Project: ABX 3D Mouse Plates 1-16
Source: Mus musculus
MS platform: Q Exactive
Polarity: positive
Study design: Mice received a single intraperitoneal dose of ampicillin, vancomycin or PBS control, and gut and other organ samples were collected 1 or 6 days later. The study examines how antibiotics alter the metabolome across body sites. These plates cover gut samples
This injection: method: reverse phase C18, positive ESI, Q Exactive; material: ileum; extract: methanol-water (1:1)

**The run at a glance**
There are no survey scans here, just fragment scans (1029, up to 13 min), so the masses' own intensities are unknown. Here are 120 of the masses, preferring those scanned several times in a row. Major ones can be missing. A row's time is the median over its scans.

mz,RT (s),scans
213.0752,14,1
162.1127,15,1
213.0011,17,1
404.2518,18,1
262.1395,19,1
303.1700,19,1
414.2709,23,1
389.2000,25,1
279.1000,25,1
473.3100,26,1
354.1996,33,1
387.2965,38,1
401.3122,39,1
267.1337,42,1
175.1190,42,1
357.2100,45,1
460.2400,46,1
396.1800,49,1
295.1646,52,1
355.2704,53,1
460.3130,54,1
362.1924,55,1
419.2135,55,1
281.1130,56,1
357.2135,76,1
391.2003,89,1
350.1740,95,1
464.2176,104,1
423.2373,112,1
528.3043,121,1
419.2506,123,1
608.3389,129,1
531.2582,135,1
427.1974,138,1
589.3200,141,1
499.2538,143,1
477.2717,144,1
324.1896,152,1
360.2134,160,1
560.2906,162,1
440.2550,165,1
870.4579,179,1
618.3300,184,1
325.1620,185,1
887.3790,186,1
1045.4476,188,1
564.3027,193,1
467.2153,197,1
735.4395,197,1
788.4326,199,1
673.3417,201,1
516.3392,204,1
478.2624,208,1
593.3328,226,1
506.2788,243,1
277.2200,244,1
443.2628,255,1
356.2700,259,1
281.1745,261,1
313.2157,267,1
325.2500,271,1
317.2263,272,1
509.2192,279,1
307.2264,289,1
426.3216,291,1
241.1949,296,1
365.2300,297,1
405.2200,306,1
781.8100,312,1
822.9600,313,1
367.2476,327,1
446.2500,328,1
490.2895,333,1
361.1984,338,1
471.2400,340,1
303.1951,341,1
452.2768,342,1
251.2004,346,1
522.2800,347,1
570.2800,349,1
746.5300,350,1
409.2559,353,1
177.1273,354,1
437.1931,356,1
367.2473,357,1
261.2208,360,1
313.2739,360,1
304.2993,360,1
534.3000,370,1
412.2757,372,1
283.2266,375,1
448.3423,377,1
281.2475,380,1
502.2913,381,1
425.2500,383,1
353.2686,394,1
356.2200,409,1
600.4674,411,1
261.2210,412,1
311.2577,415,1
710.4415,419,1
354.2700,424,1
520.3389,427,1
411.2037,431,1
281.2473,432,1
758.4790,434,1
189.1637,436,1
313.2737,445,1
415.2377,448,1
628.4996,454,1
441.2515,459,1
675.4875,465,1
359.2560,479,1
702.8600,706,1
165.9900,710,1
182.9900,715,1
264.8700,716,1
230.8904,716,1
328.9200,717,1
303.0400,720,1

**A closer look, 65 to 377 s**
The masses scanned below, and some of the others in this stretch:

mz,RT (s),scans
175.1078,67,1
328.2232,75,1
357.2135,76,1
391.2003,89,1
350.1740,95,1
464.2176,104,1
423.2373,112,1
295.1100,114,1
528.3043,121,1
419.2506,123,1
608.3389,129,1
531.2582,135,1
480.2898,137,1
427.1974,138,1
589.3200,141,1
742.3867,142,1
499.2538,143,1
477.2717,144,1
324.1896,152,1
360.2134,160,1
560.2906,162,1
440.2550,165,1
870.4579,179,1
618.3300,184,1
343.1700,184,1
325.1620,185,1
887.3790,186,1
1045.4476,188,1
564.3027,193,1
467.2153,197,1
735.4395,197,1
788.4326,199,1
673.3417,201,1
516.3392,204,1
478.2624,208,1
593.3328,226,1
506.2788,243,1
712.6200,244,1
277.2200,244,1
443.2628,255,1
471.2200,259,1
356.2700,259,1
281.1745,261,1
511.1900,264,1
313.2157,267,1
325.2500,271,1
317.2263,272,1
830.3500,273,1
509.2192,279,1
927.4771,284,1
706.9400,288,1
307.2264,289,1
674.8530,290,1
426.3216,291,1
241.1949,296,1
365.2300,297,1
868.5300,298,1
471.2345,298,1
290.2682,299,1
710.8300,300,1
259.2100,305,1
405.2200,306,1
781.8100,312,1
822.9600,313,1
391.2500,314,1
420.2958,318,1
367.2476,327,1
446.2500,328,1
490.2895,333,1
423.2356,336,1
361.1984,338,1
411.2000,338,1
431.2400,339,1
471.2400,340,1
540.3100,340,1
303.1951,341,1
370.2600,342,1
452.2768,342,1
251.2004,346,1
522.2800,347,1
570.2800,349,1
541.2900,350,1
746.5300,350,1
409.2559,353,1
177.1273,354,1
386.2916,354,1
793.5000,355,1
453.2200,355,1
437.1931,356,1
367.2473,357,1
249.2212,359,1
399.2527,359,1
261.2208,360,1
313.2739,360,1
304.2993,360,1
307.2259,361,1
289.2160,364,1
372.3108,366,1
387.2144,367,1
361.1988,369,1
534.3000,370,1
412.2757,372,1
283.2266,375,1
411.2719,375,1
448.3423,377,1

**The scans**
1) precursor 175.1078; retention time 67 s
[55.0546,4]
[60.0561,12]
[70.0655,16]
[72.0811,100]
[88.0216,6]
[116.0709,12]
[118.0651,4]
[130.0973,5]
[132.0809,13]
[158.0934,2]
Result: Likely formula C7H14N2O3 ([M+H]+, ion C7H15N2O3+). Confidence 0.92. Likely class: Carboxylic acids and derivatives. This scan alone may not settle the call.
Peak formulas, by exact mass: 55.0546 = C4H7+ | 70.0655 = C4H8N+ | 72.0811 = C4H10N+ | 116.0709 = C5H10NO2+ loss of C2H5NO
Chance of each structure for C7H14N2O3 [M+H]+: Gly-Val, CC(C)C(NC(=O)CN)C(=O)O: 45% | not listed: 55%

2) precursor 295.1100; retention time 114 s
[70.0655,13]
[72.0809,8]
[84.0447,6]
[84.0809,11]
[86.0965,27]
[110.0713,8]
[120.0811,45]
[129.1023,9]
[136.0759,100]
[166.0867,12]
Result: Formula candidates: C14H19N2O3S+, score 0.32. Fragments with one fitting formula: 166.0867 C9H12NO2+, 136.0759 C8H10NO+, 129.1023 C6H13N2O+, 120.0811 C8H10N+, 86.0965 C5H12N+, 84.0809 C5H10N+, 84.0447 C4H6NO+, 72.0809 C4H10N+, 70.0655 C4H8N+. Often a marker: 136.0759 (tyrosine immonium), 120.0811 (phenylalanine immonium), 86.0965 (leucine or isoleucine immonium); isomers are possible.

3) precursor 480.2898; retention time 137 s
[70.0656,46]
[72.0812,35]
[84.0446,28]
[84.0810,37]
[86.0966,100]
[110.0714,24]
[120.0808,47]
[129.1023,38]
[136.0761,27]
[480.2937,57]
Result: Likely formula C20H39N7O5 ([M+Na]+, ion C20H39N7NaO5+). Another ion of the same compound would help confirm this. Confidence 0.88.
Peak formulas, by exact mass: 70.0656 = C4H8N+ | 72.0812 = C4H10N+ | 84.0446 = C4H6NO+ | 84.0810 = C5H10N+ | 86.0966 = C5H12N+ | 110.0714 = C5H8N3+ | 120.0808 = C8H10N+ | 129.1023 = C6H13N2O+ | 136.0761 = C8H10NO+ | 480.2937 = precursor

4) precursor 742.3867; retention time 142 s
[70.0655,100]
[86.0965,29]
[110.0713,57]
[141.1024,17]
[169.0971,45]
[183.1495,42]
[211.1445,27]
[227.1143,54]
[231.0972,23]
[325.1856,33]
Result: Fragments with one fitting formula: 141.1024 C7H13N2O+, 110.0713 C5H8N3+, 86.0965 C5H12N+, 70.0655 C4H8N+. Often a marker: 110.0713 (histidine immonium), 86.0965 (leucine or isoleucine immonium), 70.0655 (proline immonium); isomers are possible.

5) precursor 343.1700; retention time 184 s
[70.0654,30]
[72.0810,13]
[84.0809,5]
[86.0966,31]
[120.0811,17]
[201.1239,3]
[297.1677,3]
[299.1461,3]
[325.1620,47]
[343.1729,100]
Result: Formula candidates: C12H27N2O9+, score 0.83. If right, neutral C12H26N2O9, [M+H]+. Assuming C12H27N2O9+: peaks explained: 325.1620 C12H25N2O8+, 299.1461 C10H23N2O8+, 201.1239 C9H17N2O3+, 120.0811 C8H10N+, 86.0966 C5H12N+, 84.0809 C5H10N+, 72.0810 C4H10N+, 70.0654 C4H8N+.

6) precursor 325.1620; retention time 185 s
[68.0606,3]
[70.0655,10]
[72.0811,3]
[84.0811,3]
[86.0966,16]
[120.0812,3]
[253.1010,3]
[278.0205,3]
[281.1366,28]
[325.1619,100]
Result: Fragments with one fitting formula: 120.0812 C8H10N+, 86.0966 C5H12N+, 84.0811 C5H10N+, 72.0811 C4H10N+, 70.0655 C4H8N+. Often a marker: 86.0966 (leucine or isoleucine immonium), 70.0655 (proline immonium); isomers are possible.

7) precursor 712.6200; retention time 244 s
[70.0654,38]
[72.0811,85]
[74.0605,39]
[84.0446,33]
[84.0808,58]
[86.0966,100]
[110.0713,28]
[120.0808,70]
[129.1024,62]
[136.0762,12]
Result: Formula candidates: C41H82N3O6+, score 0.08. Fragments with one fitting formula: 136.0762 C8H10NO+, 129.1024 C6H13N2O+, 120.0808 C8H10N+, 110.0713 C5H8N3+, 86.0966 C5H12N+, 84.0808 C5H10N+, 84.0446 C4H6NO+, 74.0605 C3H8NO+, 72.0811 C4H10N+, 70.0654 C4H8N+. Often a marker: 120.0808 (phenylalanine immonium), 110.0713 (histidine immonium), 86.0966 (leucine or isoleucine immonium); isomers are possible.

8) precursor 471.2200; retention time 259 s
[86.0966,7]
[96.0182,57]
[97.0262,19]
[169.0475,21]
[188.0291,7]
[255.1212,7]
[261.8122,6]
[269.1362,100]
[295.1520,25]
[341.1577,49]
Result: Formula candidates: C21H36NaO10+, score 0.54. If right, neutral C21H36O10, [M+Na]+. Assuming C21H36NaO10+: fragment formulas: 341.1577 C15H26NaO7+, 295.1520 C14H24NaO5+, 269.1362 C12H22NaO5+, 255.1212 C11H20NaO5+, 169.0475 C6H10NaO4+, 97.0262 C3H6NaO2+.

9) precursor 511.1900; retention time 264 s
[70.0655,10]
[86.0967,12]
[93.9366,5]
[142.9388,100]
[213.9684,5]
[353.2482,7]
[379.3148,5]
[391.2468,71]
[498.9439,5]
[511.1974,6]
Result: Fragments with one fitting formula: 86.0967 C5H12N+, 70.0655 C4H8N+.

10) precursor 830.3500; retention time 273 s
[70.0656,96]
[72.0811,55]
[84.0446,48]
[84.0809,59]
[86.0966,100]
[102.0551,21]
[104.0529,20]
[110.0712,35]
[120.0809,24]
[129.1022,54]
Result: Fragments with one fitting formula: 129.1022 C6H13N2O+, 120.0809 C8H10N+, 110.0712 C5H8N3+, 102.0551 C4H8NO2+, 86.0966 C5H12N+, 84.0809 C5H10N+, 84.0446 C4H6NO+, 72.0811 C4H10N+, 70.0656 C4H8N+. Often a marker: 120.0809 (phenylalanine immonium), 110.0712 (histidine immonium), 86.0966 (leucine or isoleucine immonium); isomers are possible.

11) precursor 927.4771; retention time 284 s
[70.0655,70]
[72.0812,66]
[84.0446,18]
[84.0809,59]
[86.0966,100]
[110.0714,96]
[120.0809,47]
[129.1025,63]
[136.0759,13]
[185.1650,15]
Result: Fragments with one fitting formula: 136.0759 C8H10NO+, 129.1025 C6H13N2O+, 120.0809 C8H10N+, 110.0714 C5H8N3+, 86.0966 C5H12N+, 84.0809 C5H10N+, 84.0446 C4H6NO+, 72.0812 C4H10N+, 70.0655 C4H8N+. Often a marker: 120.0809 (phenylalanine immonium), 110.0714 (histidine immonium), 86.0966 (leucine or isoleucine immonium); isomers are possible.

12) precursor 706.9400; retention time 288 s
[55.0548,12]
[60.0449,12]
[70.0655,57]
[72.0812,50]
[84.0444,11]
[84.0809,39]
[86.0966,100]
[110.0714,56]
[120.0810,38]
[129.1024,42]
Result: Fragments with one fitting formula: 129.1024 C6H13N2O+, 120.0810 C8H10N+, 110.0714 C5H8N3+, 86.0966 C5H12N+, 84.0809 C5H10N+, 84.0444 C4H6NO+, 72.0812 C4H10N+, 70.0655 C4H8N+, 60.0449 C2H6NO+, 55.0548 C4H7+. Often a marker: 120.0810 (phenylalanine immonium), 110.0714 (histidine immonium), 86.0966 (leucine or isoleucine immonium); isomers are possible.

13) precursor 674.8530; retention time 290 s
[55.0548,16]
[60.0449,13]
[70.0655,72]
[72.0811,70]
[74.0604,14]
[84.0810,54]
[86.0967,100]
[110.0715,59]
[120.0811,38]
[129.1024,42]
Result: Fragments with one fitting formula: 129.1024 C6H13N2O+, 120.0811 C8H10N+, 110.0715 C5H8N3+, 86.0967 C5H12N+, 84.0810 C5H10N+, 74.0604 C3H8NO+, 72.0811 C4H10N+, 70.0655 C4H8N+, 60.0449 C2H6NO+, 55.0548 C4H7+. Often a marker: 120.0811 (phenylalanine immonium), 110.0715 (histidine immonium), 86.0967 (leucine or isoleucine immonium); isomers are possible.

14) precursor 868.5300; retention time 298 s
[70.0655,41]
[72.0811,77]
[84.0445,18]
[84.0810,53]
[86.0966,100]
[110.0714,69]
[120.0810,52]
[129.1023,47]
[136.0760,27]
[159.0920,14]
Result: Fragments with one fitting formula: 159.0920 C10H11N2+, 136.0760 C8H10NO+, 129.1023 C6H13N2O+, 120.0810 C8H10N+, 110.0714 C5H8N3+, 86.0966 C5H12N+, 84.0810 C5H10N+, 84.0445 C4H6NO+, 72.0811 C4H10N+, 70.0655 C4H8N+. Often a marker: 136.0760 (tyrosine immonium), 120.0810 (phenylalanine immonium), 110.0714 (histidine immonium); isomers are possible.

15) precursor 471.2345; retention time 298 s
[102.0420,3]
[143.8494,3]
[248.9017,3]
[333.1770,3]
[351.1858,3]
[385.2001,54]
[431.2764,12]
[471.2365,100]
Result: Ion formula probably C25H36NaO7+. Confidence 0.72.

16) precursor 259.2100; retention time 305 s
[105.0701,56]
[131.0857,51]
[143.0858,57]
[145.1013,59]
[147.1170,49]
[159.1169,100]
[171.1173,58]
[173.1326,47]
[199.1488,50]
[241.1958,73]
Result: Unassigned.

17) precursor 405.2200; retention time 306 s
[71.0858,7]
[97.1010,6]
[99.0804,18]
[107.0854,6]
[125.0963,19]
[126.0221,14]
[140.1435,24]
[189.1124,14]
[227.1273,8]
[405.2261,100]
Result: Fragments with one fitting formula: 140.1435 C9H18N+, 125.0963 C8H13O+, 107.0854 C8H11+, 99.0804 C6H11O+, 97.1010 C7H13+, 71.0858 C5H11+.

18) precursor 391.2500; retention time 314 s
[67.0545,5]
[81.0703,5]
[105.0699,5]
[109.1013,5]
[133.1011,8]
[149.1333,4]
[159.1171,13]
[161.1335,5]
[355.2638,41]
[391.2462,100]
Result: Fragments with one fitting formula: 159.1171 C12H15+, 133.1011 C10H13+, 109.1013 C8H13+, 105.0699 C8H9+, 81.0703 C6H9+, 67.0545 C5H7+.

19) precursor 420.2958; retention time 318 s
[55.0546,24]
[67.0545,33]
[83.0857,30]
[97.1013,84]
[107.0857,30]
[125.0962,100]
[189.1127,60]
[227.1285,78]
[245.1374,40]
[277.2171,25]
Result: Likely formula C21H38O7 ([M+NH4]+, ion C21H42NO7+). Confidence 0.87.
Peak formulas, by exact mass: 55.0546 = C4H7+ | 67.0545 = C5H7+ | 83.0857 = C6H11+ | 97.1013 = C7H13+ | 107.0857 = C8H11+ | 125.0962 = C8H13O+ | 189.1127 = C9H17O4+ | 227.1285 = C12H19O4+ | 277.2171 = C18H29O2+

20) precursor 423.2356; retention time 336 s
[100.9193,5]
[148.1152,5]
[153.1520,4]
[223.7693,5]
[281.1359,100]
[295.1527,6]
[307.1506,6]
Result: Ion formula probably C21H36NaO7+. Confidence 0.72.
Peak formulas, by exact mass: 281.1359 = C13H22NaO5+ | 295.1527 = C14H24NaO5+ | 307.1506 = C15H24NaO5+

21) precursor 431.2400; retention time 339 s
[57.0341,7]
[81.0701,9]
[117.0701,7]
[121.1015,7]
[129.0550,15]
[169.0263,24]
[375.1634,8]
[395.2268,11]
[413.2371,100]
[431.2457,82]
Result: Fragments with one fitting formula: 129.0550 C6H9O3+, 121.1015 C9H13+, 117.0701 C9H9+, 81.0701 C6H9+, 57.0341 C3H5O+.

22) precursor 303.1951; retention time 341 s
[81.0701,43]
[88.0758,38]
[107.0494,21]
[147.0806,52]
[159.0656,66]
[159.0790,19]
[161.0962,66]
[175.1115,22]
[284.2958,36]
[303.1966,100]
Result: Ion formula probably C19H27O3+. Confidence 0.68.
Peak formulas, by exact mass: 81.0701 = C6H9+ | 107.0494 = C7H7O+ | 147.0806 = C10H11O+ | 161.0962 = C11H13O+ | 175.1115 = C12H15O+ | 303.1966 = precursor
Chance of each structure: CCC#CC=C1C(=O)C=CC1CCCCCCCC(=O)OC as [M+H]+: 15% | CCC=CC=C1C(=O)C=CC1(O)CCCCCCCC(=O)OC as [M+H-H2O]+: 5% | not listed: 80%

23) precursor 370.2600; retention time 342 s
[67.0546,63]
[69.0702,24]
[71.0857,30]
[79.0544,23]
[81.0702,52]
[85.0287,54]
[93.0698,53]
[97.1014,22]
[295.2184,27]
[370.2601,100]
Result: Formula candidates: C20H36NO5+, score 0.17. Fragments with one fitting formula: 97.1014 C7H13+, 93.0698 C7H9+, 85.0287 C4H5O2+, 81.0702 C6H9+, 79.0544 C6H7+, 71.0857 C5H11+, 69.0702 C5H9+, 67.0546 C5H7+.

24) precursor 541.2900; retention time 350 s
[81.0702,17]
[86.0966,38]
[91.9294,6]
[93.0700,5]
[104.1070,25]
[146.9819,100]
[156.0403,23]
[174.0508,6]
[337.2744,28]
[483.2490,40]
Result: Fragments with one fitting formula: 104.1070 C5H14NO+, 93.0700 C7H9+, 86.0966 C5H12N+, 81.0702 C6H9+. Often a marker: 104.1070 (choline), 86.0966 (leucine or isoleucine immonium); isomers are possible.

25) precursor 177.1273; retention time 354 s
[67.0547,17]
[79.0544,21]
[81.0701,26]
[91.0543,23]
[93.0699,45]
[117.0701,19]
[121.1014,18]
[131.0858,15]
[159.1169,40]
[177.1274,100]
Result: Composition C12H17O+; not identified further. Confidence 1.00.
Peak formulas, by exact mass: 67.0547 = C5H7+ | 79.0544 = C6H7+ loss of C6H10O | 81.0701 = C6H9+ loss of C6H8O | 91.0543 = C7H7+ loss of C5H10O | 93.0699 = C7H9+ loss of C5H8O | 117.0701 = C9H9+ loss of C3H8O | 121.1014 = C9H13+ loss of C3H4O | 131.0858 = C10H11+ loss of C2H6O | 159.1169 = C12H15+ loss of H2O | 177.1274 = precursor

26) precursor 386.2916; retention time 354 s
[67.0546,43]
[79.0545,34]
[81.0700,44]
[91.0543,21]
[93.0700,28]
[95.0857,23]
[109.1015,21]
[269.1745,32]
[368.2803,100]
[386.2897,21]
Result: Likely formula C21H39NO5 ([M+H]+, ion C21H40NO5+). Confidence 0.83.
Peak formulas, by exact mass: 67.0546 = C5H7+ | 79.0545 = C6H7+ | 81.0700 = C6H9+ | 91.0543 = C7H7+ | 93.0700 = C7H9+ | 95.0857 = C7H11+ | 109.1015 = C8H13+ | 269.1745 = C15H25O4+ | 368.2803 = C21H38NO4+ loss of H2O | 386.2897 = precursor

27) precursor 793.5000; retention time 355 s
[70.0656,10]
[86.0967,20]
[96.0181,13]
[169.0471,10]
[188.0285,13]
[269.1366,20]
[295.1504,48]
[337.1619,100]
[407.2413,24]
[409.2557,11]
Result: Fragments with one fitting formula: 86.0967 C5H12N+, 70.0656 C4H8N+. Often a marker: 86.0967 (leucine or isoleucine immonium); isomers are possible.

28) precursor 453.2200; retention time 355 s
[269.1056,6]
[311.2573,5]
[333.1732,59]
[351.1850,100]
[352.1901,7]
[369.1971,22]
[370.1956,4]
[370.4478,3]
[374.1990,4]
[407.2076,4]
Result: Formula candidates: C26H33N2O3S+, score 0.21.

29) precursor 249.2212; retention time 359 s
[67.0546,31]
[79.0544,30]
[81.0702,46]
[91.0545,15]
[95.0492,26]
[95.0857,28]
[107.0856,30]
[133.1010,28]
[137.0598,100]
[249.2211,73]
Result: Composition C17H29O+; not identified further. Confidence 0.97.
Peak formulas, by exact mass: 67.0546 = C5H7+ | 79.0544 = C6H7+ | 81.0702 = C6H9+ | 91.0545 = C7H7+ | 95.0492 = C6H7O+ | 95.0857 = C7H11+ | 107.0856 = C8H11+ | 133.1010 = C10H13+ | 249.2211 = precursor

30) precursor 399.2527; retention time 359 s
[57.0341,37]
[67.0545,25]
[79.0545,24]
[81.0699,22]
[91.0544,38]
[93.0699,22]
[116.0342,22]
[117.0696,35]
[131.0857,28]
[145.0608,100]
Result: Composition C25H35O4+; not identified further. Confidence 0.96.
Peak formulas, by exact mass: 57.0341 = C3H5O+ | 67.0545 = C5H7+ | 79.0545 = C6H7+ | 81.0699 = C6H9+ | 91.0544 = C7H7+ | 93.0699 = C7H9+ | 117.0696 = C9H9+ | 131.0857 = C10H11+

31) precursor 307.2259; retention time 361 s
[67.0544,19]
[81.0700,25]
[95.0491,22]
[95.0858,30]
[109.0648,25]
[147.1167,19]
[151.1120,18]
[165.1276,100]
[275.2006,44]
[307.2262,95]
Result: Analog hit: FA 18:3;O | [M+H]+ | delta +12.0000 | +C. Likely C19H30O3, observed as [M+H]+. The formula is firmer than the structure.
Peak formulas, by exact mass: 67.0544 = C5H7+ | 81.0700 = C6H9+ | 95.0491 = C6H7O+ | 95.0858 = C7H11+ | 109.0648 = C7H9O+ | 147.1167 = C11H15+ | 151.1120 = C10H15O+ | 165.1276 = C11H17O+ | 307.2262 = precursor

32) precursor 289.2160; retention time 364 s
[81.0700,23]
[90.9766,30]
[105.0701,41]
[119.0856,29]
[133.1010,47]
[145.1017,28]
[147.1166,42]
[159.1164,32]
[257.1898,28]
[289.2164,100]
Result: Comes out with scan 31, and together they fit one molecule, C19H30O3, as [M+H]+ there and [M+H-H2O]+ here. That would make the ion C19H29O2+.
Peak formulas, by exact mass: 81.0700 = C6H9+ | 105.0701 = C8H9+ | 119.0856 = C9H11+ | 133.1010 = C10H13+ | 145.1017 = C11H13+ | 147.1166 = C11H15+ | 159.1164 = C12H15+ | 257.1898 = C18H25O+ loss of CH4O | 289.2164 = precursor

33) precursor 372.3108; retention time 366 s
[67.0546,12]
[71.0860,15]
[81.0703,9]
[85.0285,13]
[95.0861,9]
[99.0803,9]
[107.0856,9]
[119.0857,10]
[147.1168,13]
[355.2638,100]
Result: Ion formula probably C21H42NO4+. Some main peaks are unassigned, so the spectrum may be mixed.

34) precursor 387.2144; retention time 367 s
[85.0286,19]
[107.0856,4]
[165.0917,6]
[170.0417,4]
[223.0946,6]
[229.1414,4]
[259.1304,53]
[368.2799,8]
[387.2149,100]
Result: Ion formula probably C21H32NaO5+. Confidence 0.85.
Peak formulas, by exact mass: 85.0286 = C4H5O2+ | 107.0856 = C8H11+ | 165.0917 = C10H13O2+ | 223.0946 = C10H16NaO4+ | 229.1414 = C10H22NaO4+ | 259.1304 = C14H20NaO3+ | 387.2149 = precursor

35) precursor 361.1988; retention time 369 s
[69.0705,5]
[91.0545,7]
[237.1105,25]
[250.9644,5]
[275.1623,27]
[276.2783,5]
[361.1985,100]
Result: Likely formula C19H30O5 ([M+Na]+, ion C19H30NaO5+). Confidence 0.93.
Peak formulas, by exact mass: 69.0705 = C5H9+ | 91.0545 = C7H7+ | 237.1105 = C11H18NaO4+ | 275.1623 = C15H24NaO3+ loss of C4H6O2 | 361.1985 = precursor

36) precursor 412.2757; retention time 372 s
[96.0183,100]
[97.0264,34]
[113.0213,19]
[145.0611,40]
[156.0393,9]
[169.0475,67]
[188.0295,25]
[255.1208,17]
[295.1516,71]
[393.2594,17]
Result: Fragments with one fitting formula: 145.0611 C5H9N2O3+.

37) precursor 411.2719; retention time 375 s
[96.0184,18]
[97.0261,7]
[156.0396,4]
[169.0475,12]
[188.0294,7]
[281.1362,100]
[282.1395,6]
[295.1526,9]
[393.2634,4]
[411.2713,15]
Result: Formula candidates: C21H40NaO6+, score 0.42.

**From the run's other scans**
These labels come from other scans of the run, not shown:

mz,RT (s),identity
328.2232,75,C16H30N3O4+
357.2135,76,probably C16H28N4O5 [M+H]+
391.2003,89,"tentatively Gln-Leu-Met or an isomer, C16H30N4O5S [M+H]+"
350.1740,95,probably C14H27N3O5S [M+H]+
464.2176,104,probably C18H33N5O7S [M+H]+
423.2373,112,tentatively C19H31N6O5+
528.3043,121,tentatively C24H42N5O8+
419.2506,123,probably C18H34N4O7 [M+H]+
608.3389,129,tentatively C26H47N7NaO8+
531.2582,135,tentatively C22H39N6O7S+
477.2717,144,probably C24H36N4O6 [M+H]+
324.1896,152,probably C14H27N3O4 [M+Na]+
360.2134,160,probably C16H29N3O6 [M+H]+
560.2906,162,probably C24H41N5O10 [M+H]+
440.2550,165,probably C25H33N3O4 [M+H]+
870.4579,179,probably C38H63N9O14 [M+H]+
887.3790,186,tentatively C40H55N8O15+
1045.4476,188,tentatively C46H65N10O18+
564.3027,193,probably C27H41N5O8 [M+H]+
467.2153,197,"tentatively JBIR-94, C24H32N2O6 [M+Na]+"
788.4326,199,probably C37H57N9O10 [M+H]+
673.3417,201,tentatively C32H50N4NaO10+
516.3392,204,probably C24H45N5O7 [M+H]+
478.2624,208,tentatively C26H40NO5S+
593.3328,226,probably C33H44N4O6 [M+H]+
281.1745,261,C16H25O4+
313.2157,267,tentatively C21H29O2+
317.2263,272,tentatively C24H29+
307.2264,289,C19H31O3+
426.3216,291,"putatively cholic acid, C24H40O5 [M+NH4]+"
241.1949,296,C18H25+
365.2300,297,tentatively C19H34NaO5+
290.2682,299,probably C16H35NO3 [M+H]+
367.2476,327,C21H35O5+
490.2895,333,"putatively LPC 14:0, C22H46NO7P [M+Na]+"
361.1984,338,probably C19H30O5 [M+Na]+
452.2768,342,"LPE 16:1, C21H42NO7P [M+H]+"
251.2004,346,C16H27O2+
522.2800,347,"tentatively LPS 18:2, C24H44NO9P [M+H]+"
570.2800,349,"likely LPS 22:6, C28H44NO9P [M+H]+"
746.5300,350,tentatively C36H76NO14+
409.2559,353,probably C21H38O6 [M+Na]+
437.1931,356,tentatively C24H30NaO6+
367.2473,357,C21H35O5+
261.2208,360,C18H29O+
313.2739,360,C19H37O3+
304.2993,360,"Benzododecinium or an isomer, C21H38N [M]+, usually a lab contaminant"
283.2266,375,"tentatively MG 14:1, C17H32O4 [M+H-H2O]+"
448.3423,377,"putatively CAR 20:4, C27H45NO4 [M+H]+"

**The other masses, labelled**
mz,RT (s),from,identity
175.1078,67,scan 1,probably C7H14N2O3 [M+H]+
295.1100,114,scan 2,unassigned
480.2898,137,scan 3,probably C20H39N7O5 [M+Na]+
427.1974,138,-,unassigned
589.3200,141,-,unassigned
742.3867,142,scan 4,unassigned
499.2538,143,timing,probably [M+Na]+ of the molecule that gives 477.2717 (C24H36N4O6)
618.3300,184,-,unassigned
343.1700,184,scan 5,unassigned
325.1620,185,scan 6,unassigned
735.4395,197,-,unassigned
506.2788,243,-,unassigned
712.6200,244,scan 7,unassigned
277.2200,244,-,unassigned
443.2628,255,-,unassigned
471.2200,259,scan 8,unassigned
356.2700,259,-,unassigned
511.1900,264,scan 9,unassigned
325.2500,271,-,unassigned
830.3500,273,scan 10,unassigned
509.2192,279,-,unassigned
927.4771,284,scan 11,unassigned
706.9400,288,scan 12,unassigned
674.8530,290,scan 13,unassigned
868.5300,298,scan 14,unassigned
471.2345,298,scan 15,tentatively C25H36NaO7+
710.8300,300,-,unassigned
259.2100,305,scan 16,unassigned
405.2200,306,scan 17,unassigned
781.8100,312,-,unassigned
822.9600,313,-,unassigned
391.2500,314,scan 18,unassigned
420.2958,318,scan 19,probably C21H38O7 [M+NH4]+
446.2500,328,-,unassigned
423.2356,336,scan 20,tentatively C21H36NaO7+
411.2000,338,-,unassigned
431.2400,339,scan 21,unassigned
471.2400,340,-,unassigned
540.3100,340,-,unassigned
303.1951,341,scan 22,tentatively C19H27O3+
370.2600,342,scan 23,unassigned
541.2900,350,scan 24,unassigned
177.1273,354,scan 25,C12H17O+
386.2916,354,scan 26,probably C21H39NO5 [M+H]+
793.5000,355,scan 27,unassigned
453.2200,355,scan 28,unassigned
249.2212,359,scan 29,C17H29O+
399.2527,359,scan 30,C25H35O4+
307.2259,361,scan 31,probably C19H30O3 [M+H]+
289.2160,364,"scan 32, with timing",probably [M+H-H2O]+ of the molecule that gives 307.2259 (C19H30O3)
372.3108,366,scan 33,tentatively C21H42NO4+ (the spectrum may be mixed)
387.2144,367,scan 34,tentatively C21H32NaO5+
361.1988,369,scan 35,probably C19H30O5 [M+Na]+
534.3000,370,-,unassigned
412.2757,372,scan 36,unassigned
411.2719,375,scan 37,unassigned

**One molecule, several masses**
- At 144 s, 2 masses probably come from one molecule, C24H36N4O6: 477.2717 [M+H]+ and 499.2538 [M+Na]+.
- At 361 s, 2 masses probably come from one molecule, C19H30O3: 307.2259 [M+H]+ and 289.2160 [M+H-H2O]+.